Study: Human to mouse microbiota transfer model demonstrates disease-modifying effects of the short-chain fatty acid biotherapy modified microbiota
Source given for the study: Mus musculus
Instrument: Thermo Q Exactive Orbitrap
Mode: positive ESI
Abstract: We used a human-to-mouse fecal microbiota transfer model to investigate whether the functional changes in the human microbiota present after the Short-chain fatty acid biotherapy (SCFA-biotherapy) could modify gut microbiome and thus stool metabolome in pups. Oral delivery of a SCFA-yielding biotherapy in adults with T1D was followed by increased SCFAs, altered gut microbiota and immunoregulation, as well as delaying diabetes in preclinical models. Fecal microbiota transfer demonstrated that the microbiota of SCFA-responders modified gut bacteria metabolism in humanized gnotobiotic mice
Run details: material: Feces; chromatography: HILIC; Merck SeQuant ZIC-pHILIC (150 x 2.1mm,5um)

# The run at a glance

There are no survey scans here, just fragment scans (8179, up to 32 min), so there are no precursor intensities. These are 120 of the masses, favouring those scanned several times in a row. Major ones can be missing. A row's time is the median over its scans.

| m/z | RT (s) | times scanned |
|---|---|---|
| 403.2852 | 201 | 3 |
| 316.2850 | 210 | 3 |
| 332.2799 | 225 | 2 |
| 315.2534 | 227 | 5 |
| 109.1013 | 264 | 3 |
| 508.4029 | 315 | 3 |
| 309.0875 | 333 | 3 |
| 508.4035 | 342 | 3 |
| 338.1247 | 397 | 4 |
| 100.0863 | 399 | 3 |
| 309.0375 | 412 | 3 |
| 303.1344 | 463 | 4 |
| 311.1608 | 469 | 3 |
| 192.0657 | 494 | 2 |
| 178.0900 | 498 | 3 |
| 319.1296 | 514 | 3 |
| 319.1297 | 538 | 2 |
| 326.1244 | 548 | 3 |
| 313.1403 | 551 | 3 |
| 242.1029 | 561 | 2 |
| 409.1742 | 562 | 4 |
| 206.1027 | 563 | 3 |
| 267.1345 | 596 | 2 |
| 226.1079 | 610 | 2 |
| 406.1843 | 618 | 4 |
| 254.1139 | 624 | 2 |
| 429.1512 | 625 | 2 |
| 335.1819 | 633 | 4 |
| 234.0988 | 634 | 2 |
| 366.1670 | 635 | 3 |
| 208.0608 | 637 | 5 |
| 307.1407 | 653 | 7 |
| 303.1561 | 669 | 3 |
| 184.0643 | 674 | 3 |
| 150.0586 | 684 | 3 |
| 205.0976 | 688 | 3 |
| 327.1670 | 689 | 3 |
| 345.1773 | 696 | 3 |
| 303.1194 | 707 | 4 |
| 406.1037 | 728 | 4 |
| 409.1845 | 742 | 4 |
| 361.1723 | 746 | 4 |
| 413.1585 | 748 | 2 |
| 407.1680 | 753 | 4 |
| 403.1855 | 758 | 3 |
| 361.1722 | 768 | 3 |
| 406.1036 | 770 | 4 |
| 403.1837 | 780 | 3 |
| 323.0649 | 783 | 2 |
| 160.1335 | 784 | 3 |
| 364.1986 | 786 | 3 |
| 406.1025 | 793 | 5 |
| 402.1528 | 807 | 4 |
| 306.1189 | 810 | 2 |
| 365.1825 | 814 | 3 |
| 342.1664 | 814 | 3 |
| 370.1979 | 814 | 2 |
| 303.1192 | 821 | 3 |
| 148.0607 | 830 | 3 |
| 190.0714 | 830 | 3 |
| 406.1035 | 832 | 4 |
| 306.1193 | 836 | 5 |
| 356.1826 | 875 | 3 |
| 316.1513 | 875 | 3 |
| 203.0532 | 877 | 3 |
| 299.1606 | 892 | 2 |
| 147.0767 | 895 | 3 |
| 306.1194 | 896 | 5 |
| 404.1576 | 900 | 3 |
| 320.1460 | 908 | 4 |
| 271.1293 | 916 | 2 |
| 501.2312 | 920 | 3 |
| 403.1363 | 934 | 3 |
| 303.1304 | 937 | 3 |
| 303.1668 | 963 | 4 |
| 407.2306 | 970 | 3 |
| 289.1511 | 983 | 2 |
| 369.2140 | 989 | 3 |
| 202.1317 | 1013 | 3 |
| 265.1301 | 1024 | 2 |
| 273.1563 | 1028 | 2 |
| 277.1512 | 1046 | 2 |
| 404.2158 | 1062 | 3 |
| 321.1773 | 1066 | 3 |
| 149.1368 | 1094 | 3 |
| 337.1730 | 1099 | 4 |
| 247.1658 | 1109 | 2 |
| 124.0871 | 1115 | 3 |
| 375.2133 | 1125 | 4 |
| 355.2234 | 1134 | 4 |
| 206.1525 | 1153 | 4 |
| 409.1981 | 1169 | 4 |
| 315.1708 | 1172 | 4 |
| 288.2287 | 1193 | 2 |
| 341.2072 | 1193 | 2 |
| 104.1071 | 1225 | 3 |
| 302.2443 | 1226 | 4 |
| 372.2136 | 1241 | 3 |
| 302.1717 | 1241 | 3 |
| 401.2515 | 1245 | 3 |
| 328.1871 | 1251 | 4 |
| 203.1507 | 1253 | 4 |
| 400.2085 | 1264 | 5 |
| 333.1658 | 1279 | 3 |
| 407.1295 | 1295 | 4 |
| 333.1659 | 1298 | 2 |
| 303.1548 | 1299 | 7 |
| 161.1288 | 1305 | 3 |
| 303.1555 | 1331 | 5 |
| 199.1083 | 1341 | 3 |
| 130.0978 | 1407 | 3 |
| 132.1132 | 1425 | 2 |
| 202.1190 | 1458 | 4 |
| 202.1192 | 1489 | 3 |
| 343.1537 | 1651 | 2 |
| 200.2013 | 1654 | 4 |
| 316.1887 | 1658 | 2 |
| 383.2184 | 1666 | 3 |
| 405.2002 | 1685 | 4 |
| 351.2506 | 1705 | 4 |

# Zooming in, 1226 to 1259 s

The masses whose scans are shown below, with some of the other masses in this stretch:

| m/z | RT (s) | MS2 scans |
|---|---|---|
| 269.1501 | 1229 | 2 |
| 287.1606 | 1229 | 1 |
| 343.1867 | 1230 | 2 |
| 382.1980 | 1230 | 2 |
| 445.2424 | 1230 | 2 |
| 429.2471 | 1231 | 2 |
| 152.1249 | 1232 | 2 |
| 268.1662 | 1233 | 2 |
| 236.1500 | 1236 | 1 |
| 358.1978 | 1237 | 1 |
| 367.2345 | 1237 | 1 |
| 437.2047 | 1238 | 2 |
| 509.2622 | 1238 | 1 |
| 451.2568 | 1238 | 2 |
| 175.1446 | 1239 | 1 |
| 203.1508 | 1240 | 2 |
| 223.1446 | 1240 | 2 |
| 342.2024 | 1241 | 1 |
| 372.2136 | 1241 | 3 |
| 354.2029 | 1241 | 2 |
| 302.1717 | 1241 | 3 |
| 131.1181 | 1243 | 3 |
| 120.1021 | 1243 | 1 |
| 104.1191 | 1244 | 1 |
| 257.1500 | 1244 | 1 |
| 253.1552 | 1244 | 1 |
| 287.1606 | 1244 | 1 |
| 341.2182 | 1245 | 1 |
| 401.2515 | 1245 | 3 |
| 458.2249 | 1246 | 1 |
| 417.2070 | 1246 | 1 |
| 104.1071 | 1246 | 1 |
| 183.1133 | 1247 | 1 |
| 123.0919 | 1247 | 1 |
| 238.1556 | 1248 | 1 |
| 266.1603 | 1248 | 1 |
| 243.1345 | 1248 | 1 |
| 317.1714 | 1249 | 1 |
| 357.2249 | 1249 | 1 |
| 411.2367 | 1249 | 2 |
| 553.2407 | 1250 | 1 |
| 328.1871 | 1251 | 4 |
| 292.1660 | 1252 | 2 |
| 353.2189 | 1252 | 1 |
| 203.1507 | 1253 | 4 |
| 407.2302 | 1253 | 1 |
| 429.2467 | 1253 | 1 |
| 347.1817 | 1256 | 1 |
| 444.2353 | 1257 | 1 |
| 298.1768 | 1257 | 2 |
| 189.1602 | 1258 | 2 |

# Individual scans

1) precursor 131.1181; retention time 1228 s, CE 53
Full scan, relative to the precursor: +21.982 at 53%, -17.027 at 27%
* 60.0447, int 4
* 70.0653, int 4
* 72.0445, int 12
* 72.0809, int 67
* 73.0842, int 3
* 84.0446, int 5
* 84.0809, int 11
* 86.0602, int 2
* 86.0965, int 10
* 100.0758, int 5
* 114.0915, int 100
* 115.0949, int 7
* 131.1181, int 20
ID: Neutral formula C6H14N2O ([M+H]+); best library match N-acetylputrescine, SMILES CC(=O)NCCCCN. Class: Carboximidic acids and derivatives.
Peaks: 60.0447 C2H6NO+ (loss of C4H9N); 72.0445 C3H6NO+ (loss of C3H9N); 72.0809 C4H10N+ (*CCCCN); 84.0809 C5H10N+ (loss of CH5NO); 86.0965 C5H12N+ (loss of CH3NO); 114.0915 C6H12NO+ (loss of NH3); 131.1181 C6H15N2O+ (precursor)

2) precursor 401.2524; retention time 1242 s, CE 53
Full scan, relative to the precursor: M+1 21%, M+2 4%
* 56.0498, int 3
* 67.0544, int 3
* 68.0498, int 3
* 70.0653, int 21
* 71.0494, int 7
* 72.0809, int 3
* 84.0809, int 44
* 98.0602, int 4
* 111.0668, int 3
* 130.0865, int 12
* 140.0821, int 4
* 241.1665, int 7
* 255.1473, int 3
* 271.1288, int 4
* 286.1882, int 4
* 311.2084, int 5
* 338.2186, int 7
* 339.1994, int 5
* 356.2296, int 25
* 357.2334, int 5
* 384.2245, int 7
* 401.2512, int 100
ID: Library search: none. Candidate ion formulas, none certain: C17H33N6O5+, score 0.43. Low-mass fragments fit 140.0821 C6H10N3O+, 130.0865 C6H12NO2+, 111.0668 C4H7N4+, 98.0602 C5H8NO+, 84.0809 C5H10N+, 72.0809 C4H10N+, 71.0494 C4H7O+, 70.0653 C4H8N+, 68.0498 C4H6N+, 67.0544 C5H7+, 56.0498 C3H6N+.

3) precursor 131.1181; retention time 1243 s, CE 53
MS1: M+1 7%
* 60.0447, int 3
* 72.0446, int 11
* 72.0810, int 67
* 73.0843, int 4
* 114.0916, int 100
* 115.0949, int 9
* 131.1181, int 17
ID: Level 2: N-acetylputrescine | C6H14N2O | [M+H]+ | CC(=O)NCCCCN Isomers are not excluded. Class: Carboximidic acids and derivatives.
Peaks: 60.0447 C2H6NO+ (loss of C4H9N); 72.0446 C3H6NO+ (loss of C3H9N); 72.0810 C4H10N+ (*CCCCN); 114.0916 C6H12NO+ (loss of NH3); 131.1181 C6H15N2O+ (precursor)

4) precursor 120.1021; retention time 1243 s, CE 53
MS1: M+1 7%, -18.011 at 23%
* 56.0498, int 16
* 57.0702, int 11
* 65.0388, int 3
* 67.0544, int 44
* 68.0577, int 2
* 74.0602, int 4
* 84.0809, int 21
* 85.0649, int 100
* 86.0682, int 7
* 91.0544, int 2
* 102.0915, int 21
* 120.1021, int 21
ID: Likely formula C5H13NO2 ([M+H]+, ion C5H14NO2+). Estimated probability 0.95. Likely class: Organooxygen compounds.
Possible structures for C5H13NO2 [M+H]+ (probability): 3-aminopentane-1,5-diol, NC(CCO)CCO 0.07; 3-aminopentane-1,4-diol, CC(O)C(N)CCO 0.07; other 0.86
Peaks: 56.0498 C3H6N+; 57.0702 C4H9+ (loss of CH5NO2); 67.0544 C5H7+ (loss of 2 H2O + NH3); 74.0602 C3H8NO+ (loss of C2H6O); 84.0809 C5H10N+ (loss of 2 H2O); 85.0649 C5H9O+ (loss of H2O + NH3); 102.0915 C5H12NO+ (loss of H2O); 120.1021 C5H14NO2+ (precursor)

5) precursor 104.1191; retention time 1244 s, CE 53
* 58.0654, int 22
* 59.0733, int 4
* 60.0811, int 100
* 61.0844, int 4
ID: Likely formula C4H13N3 ([M+H]+, ion C4H14N3+). Estimated probability 0.88. The spectrum may be mixed.
Possible structures (probability): Diethylenetriamine, NCCNCCN as [M+H]+ 0.13; N"-ethyl-N"-methylmethanetriamine, CCN(C)C(N)N as [M+H]+ 0.08; N"-propan-2-ylmethanetriamine, CC(C)NC(N)N as [M+H]+ 0.05; trimethyl-(2-methylhydrazinyl)azanium, CNN[N+](C)(C)C as [M]+ 0.04; other 0.70
Peaks: 58.0654 C3H8N+ (loss of CH6N2); 60.0811 C3H10N+ (loss of CH4N2)

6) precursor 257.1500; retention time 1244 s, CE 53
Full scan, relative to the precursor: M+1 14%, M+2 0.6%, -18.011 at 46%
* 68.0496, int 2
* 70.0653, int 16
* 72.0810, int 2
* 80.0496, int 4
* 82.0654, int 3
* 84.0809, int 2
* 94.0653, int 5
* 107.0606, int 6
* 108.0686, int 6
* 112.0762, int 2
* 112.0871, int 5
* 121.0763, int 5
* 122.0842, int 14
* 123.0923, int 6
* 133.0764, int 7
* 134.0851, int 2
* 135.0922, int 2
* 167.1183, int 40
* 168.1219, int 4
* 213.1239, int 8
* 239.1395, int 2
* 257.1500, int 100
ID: Ion formula C12H21N2O4+; adduct and structure open. Another ion of the same compound would help confirm this. Estimated probability 0.92.
Peaks: 68.0496 C4H6N+; 70.0653 C4H8N+; 72.0810 C4H10N+; 80.0496 C5H6N+; 82.0654 C5H8N+; 84.0809 C5H10N+; 94.0653 C6H8N+; 107.0606 C6H7N2+; 108.0686 C6H8N2+•; 121.0763 C7H9N2+; 122.0842 C7H10N2+•; 123.0923 C7H11N2+; 133.0764 C8H9N2+; 135.0922 C8H11N2+; 167.1183 C9H15N2O+ (loss of C3H6O3); 213.1239 C10H17N2O3+ (loss of C2H4O); 239.1395 C12H19N2O3+ (loss of H2O); 257.1500 C12H21N2O4+ (precursor)

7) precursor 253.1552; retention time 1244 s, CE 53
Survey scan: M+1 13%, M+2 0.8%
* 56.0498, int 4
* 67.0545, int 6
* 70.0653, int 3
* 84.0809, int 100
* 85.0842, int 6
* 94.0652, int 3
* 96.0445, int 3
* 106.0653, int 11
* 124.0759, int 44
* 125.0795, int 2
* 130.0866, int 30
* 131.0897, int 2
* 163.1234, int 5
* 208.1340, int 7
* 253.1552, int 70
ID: Ion formula probably C13H21N2O3+. Estimated probability 0.73. Likely class: Carboxylic acids and derivatives.
Possible structures for C13H20N2O3 [M+H]+ (probability): NC(CCCC[n+]1cccc(CCO)c1)C(=O)[O-] (in silico) 0.07; Cc1cc(=O)cc(C)n1CCCCC(N)C(=O)O (in silico) 0.03; other 0.90
Peaks: 67.0545 C5H7+; 84.0809 C5H10N+; 106.0653 C7H8N+; 124.0759 C7H10NO+; 130.0866 C6H12NO2+; 163.1234 C10H15N2+ (loss of C3H6O3); 208.1340 C12H18NO2+ (loss of CH3NO); 253.1552 C13H21N2O3+ (precursor)

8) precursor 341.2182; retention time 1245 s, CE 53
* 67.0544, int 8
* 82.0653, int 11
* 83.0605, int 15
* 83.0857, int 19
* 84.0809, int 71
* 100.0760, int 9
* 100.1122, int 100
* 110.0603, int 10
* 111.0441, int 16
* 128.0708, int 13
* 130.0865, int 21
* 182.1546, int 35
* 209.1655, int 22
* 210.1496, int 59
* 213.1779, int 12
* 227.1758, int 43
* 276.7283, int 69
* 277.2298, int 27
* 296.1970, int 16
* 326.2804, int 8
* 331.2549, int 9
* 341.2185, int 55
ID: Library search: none. No formula scored well. Low-mass fragments fit 130.0865 C6H12NO2+, 128.0708 C6H10NO2+, 111.0441 C6H7O2+, 110.0603 C6H8NO+, 100.1122 C6H14N+, 100.0760 C5H10NO+, 84.0809 C5H10N+, 83.0857 C6H11+, 83.0605 C4H7N2+, 82.0653 C5H8N+, 67.0544 C5H7+. The spectrum may be mixed.

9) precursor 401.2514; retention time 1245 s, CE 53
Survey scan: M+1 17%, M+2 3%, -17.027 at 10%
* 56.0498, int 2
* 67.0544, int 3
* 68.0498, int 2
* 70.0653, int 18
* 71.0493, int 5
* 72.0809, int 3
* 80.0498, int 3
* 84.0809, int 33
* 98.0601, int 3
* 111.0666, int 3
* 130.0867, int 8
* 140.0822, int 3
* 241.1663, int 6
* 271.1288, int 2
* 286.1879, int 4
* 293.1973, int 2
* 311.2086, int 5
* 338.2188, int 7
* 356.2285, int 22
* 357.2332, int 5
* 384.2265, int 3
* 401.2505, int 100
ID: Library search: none. Candidate ion formulas, none certain: C17H33N6O5+, score 0.70. Top candidate: [M+H]+ of C17H32N6O5. Assuming C17H33N6O5+: assigned product ions: 338.2188 C16H28N5O3+, 311.2086 C15H27N4O3+, 293.1973 C15H25N4O2+, 286.1879 C12H24N5O3+, 271.1288 C12H19N2O5+, 241.1663 C11H21N4O2+, 140.0822 C6H10N3O+, 130.0867 C6H12NO2+, 111.0666 C4H7N4+, 98.0601 C5H8NO+, 84.0809 C5H10N+, 80.0498 C5H6N+, 72.0809 C4H10N+, 71.0493 C4H7O+, 70.0653 C4H8N+, 68.0498 C4H6N+, 67.0544 C5H7+, 56.0498 C3H6N+.

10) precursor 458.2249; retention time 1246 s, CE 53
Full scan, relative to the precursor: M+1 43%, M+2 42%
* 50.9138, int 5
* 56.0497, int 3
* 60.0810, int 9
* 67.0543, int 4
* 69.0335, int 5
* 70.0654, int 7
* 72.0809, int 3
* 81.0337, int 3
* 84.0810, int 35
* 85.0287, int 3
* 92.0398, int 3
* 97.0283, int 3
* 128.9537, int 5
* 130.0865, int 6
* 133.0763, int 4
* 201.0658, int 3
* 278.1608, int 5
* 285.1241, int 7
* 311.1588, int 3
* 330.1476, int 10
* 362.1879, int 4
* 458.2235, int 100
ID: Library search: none. No formula scored well. Precursor loses C6H12O6 to 278.1608. Low-mass fragments fit 133.0763 C8H9N2+, 130.0865 C6H12NO2+, 97.0283 C5H5O2+, 85.0287 C4H5O2+, 84.0810 C5H10N+, 81.0337 C5H5O+, 72.0809 C4H10N+, 70.0654 C4H8N+, 69.0335 C4H5O+, 67.0543 C5H7+, 60.0810 C3H10N+, 56.0497 C3H6N+.

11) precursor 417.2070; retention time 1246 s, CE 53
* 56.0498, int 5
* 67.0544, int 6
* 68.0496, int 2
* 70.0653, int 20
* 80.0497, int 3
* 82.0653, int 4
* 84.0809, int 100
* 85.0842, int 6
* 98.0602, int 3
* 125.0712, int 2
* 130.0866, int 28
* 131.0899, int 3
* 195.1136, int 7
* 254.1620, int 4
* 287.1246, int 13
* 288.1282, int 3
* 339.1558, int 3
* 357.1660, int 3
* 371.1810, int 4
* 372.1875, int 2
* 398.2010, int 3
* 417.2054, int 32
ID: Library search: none. No formula scored well. Low-mass fragments fit 130.0866 C6H12NO2+, 84.0809 C5H10N+, 70.0653 C4H8N+, 67.0544 C5H7+. The spectrum may be mixed.

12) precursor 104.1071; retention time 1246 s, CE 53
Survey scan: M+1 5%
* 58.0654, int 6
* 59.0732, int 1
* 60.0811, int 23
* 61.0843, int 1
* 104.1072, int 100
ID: Choline, C[N+](C)(C)CCO; C5H14NO, [M]+. No standard was run. Estimated probability 0.93. Likely class: Organonitrogen compounds.
Possible structures for C5H14NO [M]+ (probability): Choline, C[N+](C)(C)CCO 0.93; other 0.07
Peaks: 58.0654 C3H8N+ dimethyliminium; 60.0811 C3H10N+ protonated trimethylamine; 104.1072 C5H14NO+ (precursor)

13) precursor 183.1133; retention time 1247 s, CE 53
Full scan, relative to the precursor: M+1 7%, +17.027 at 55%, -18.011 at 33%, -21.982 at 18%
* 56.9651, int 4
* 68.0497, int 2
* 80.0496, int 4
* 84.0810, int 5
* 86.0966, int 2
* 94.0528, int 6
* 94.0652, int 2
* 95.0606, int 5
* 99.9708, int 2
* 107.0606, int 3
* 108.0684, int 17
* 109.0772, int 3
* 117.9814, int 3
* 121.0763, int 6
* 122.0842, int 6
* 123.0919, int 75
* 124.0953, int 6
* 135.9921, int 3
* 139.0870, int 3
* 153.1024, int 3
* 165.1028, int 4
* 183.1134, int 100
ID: Ion formula probably C9H15N2O2+. Estimated probability 0.78.
Peaks: 80.0496 C5H6N+; 84.0810 C5H10N+ (loss of C4H5NO2); 95.0606 C5H7N2+ (loss of C4H8O2); 107.0606 C6H7N2+ (loss of C3H8O2); 108.0684 C6H8N2+•; 121.0763 C7H9N2+ (loss of C2H6O2); 123.0919 C7H11N2+ (loss of C2H4O2); 139.0870 C7H11N2O+ (loss of C2H4O); 165.1028 C9H13N2O+ (loss of H2O); 183.1134 C9H15N2O2+ (precursor)

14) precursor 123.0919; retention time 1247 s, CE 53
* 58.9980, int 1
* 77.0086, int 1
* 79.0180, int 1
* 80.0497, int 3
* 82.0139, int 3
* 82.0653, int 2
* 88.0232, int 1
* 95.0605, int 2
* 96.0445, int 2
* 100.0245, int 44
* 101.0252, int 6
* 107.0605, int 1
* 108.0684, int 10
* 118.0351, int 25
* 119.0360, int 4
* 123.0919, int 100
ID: Ion formula probably C7H11N2+. Possibly formed in the source. The spectrum may be mixed.

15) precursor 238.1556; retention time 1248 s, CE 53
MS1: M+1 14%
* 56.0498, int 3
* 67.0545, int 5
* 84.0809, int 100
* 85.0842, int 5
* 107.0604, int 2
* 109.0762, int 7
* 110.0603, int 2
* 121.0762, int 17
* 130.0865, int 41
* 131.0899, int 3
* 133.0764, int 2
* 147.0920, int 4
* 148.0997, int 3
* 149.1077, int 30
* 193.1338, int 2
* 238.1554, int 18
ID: [M+H]+ of C12H19N3O2; best candidate, uncertain: 2-amino-6-(pyridin-2-ylmethylamino)hexanoic acid, NC(CCCCNCc1ccccn1)C(=O)O. Estimated probability 0.65. Likely class: Carboxylic acids and derivatives.
Possible structures for C12H19N3O2 [M+H]+ (probability): 2-amino-6-(pyridin-2-ylmethylamino)hexanoic acid, NC(CCCCNCc1ccccn1)C(=O)O 0.65; other 0.35
Peaks: 67.0545 C5H7+; 84.0809 C5H10N+; 109.0762 C6H9N2+; 121.0762 C7H9N2+; 130.0865 C6H12NO2+; 149.1077 C9H13N2+ (loss of C3H7NO2); 238.1554 C12H20N3O2+ (precursor)

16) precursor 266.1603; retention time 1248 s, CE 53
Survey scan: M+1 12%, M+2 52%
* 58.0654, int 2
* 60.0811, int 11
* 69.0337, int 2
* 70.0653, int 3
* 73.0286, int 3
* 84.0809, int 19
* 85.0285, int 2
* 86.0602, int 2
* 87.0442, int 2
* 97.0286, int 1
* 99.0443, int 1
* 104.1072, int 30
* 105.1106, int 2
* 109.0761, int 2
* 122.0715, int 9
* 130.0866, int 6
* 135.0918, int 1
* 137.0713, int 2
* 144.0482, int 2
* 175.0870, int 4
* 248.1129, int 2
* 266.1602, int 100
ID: Ion formula probably C11H24NO6+. This spectrum alone may not be enough to confirm it. Estimated probability 0.67.
Possible structures for C11H24NO6 [M]+ (probability): C[N+](C)(C)CCOC1OC(CO)C(O)C(O)C1O 0.30; C[N+](C)(C)CCOCC1OC(O)C(O)C(O)C1O 0.03; other 0.67
Peaks: 58.0654 C3H8N+; 60.0811 C3H10N+; 69.0337 C4H5O+; 70.0653 C4H8N+; 73.0286 C3H5O2+; 84.0809 C5H10N+; 85.0285 C4H5O2+; 86.0602 C4H8NO+; 87.0442 C4H7O2+; 97.0286 C5H5O2+; 99.0443 C5H7O2+; 104.1072 C5H14NO+; 130.0866 C6H12NO2+; 266.1602 C11H24NO6+ (precursor)

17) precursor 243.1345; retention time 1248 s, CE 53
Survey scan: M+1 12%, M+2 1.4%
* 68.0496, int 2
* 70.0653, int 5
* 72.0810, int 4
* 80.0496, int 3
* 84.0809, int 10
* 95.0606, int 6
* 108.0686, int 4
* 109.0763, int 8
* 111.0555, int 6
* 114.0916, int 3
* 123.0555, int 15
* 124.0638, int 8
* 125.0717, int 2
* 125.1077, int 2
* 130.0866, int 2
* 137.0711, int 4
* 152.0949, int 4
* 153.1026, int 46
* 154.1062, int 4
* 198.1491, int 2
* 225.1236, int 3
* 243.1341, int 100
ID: Ion formula C11H19N2O4+; adduct and structure open. Estimated probability 0.97.
Peaks: 70.0653 C4H8N+; 72.0810 C4H10N+; 80.0496 C5H6N+; 84.0809 C5H10N+; 95.0606 C5H7N2+; 109.0763 C6H9N2+; 111.0555 C5H7N2O+; 114.0916 C6H12NO+; 123.0555 C6H7N2O+; 124.0638 C6H8N2O+•; 125.0717 C6H9N2O+; 125.1077 C7H13N2+; 130.0866 C6H12NO2+; 137.0711 C7H9N2O+; 153.1026 C8H13N2O+ (loss of C3H6O3); 225.1236 C11H17N2O3+ (loss of H2O); 243.1341 C11H19N2O4+ (precursor)

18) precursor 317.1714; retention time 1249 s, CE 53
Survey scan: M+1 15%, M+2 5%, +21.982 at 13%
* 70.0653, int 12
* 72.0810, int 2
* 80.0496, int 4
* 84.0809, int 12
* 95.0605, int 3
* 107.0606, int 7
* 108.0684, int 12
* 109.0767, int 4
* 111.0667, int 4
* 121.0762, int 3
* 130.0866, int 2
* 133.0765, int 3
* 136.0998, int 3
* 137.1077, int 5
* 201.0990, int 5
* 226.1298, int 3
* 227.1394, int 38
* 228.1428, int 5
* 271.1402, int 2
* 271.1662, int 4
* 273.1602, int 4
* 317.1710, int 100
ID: Ion formula probably C14H25N2O6+. Estimated probability 0.50.
Peaks: 70.0653 C4H8N+; 72.0810 C4H10N+; 80.0496 C5H6N+; 84.0809 C5H10N+; 95.0605 C5H7N2+; 107.0606 C6H7N2+; 108.0684 C6H8N2+•; 109.0767 C6H9N2+; 121.0762 C7H9N2+; 130.0866 C6H12NO2+; 133.0765 C8H9N2+; 137.1077 C8H13N2+; 226.1298 C8H20NO6+ (loss of C6H5N); 227.1394 C11H19N2O3+ (loss of C3H6O3); 271.1662 C13H23N2O4+ (loss of CH2O2); 317.1710 C14H25N2O6+ (precursor)

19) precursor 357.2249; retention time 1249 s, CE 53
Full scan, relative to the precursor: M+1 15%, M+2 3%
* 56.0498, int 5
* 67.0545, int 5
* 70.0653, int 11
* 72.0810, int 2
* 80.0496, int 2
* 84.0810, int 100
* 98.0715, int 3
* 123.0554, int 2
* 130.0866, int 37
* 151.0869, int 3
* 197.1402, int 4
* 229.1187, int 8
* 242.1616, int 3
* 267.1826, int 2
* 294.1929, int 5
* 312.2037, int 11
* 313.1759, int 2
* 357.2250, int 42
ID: Level 4: C15H29N6O4+.
Peaks: 56.0498 C3H6N+; 67.0545 C5H7+; 70.0653 C4H8N+; 84.0810 C5H10N+; 130.0866 C6H12NO2+; 229.1187 C10H17N2O4+; 294.1929 C14H24N5O2+ (loss of CH5NO2); 312.2037 C14H26N5O3+ (loss of CH3NO); 357.2250 C15H29N6O4+ (precursor)

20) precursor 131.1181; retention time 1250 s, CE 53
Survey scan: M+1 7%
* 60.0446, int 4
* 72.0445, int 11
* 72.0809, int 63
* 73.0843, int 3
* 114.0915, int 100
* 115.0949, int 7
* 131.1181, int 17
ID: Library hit: N-acetylputrescine; C6H14N2O; [M+H]+; CC(=O)NCCCCN. Belongs to Carboximidic acids and derivatives.
Peaks: 60.0446 C2H6NO+ (loss of C4H9N); 72.0445 C3H6NO+ (loss of C3H9N); 72.0809 C4H10N+ (*CCCCN); 114.0915 C6H12NO+ (loss of NH3); 131.1181 C6H15N2O+ (precursor)

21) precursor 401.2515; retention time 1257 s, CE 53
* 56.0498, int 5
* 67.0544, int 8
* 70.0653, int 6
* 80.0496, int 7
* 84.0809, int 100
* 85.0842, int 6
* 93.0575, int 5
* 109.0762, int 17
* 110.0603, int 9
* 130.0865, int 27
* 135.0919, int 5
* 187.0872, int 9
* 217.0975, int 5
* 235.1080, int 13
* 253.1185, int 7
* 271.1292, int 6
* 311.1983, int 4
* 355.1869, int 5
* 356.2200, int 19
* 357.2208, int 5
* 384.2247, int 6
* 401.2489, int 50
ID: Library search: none. Candidate ion formulas, none certain: C17H33N6O5+, score 0.58. Top candidate: [M+H]+ of C17H32N6O5. Assuming C17H33N6O5+: fragments: 384.2247 C17H30N5O5+, 311.1983 C17H23N6+, 271.1292 C12H19N2O5+, 253.1185 C12H17N2O4+, 217.0975 C12H13N2O2+, 187.0872 C11H11N2O+, 135.0919 C8H11N2+, 130.0865 C6H12NO2+, 110.0603 C6H8NO+, 109.0762 C6H9N2+, 84.0809 C5H10N+, 80.0496 C5H6N+, 70.0653 C4H8N+, 67.0544 C5H7+, 56.0498 C3H6N+. The spectrum may be mixed.

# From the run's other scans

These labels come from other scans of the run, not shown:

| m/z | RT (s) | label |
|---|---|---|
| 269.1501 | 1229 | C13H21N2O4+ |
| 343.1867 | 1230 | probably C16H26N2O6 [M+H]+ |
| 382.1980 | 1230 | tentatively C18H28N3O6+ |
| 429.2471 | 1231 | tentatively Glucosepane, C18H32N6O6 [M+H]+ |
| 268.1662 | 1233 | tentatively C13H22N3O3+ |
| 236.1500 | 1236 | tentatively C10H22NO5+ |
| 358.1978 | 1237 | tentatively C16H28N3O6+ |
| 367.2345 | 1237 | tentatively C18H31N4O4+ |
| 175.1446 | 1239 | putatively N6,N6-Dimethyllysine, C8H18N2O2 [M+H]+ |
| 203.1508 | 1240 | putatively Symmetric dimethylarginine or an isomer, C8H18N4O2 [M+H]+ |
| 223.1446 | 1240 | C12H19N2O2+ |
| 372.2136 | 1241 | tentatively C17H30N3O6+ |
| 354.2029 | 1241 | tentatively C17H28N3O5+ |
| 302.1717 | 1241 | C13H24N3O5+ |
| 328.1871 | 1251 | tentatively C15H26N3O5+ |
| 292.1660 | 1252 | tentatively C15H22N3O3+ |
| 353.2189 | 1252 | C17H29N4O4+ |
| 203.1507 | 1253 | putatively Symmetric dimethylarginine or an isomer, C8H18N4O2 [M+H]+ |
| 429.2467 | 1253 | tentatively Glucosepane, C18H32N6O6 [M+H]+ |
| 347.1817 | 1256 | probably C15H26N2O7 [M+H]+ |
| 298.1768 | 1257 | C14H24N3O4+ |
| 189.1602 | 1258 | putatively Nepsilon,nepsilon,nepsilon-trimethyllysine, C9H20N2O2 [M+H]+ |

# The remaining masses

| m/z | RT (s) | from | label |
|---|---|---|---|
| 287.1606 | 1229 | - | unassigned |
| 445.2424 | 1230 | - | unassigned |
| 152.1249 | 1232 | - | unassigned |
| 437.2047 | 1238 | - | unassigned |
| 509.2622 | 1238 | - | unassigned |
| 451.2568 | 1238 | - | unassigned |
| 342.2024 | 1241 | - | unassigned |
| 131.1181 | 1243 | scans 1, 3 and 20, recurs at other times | putatively N-acetylputrescine, C6H14N2O [M+H]+ (perhaps background, or a peak's tail) |
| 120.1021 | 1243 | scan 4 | probably C5H13NO2 [M+H]+ |
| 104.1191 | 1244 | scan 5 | probably C4H13N3 [M+H]+ (the spectrum may be mixed) |
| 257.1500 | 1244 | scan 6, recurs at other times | probably C12H21N2O4+ (perhaps background, or a peak's tail) |
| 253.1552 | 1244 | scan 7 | tentatively C13H21N2O3+ |
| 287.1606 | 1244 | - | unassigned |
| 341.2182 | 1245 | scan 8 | unassigned |
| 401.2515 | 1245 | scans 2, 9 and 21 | unassigned |
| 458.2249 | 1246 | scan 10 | unassigned |
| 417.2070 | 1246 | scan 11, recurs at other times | unassigned (perhaps background, or a peak's tail) |
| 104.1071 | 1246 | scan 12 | Choline, C5H14NO [M]+ |
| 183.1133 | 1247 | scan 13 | tentatively C9H15N2O2+ |
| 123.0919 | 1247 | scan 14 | tentatively C7H11N2+ (the spectrum may be mixed) |
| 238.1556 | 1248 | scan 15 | tentatively 2-amino-6-(pyridin-2-ylmethylamino)hexanoic acid, C12H19N3O2 [M+H]+ |
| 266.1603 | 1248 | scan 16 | tentatively C11H24NO6+ |
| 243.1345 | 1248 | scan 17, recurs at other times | C11H19N2O4+ (perhaps background, or a peak's tail) |
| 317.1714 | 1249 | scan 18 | tentatively C14H25N2O6+ |
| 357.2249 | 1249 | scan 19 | C15H29N6O4+ |
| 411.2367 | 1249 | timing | probably [M+H-H2O]+ of the molecule that gives 429.2467 (tentatively Glucosepane) |
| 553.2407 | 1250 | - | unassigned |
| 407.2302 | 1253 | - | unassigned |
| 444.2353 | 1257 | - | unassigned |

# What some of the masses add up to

- At 1253 s, 2 masses probably come from one molecule, tentatively Glucosepane (C18H32N6O6): 429.2467 [M+H]+ and 411.2367 [M+H-H2O]+.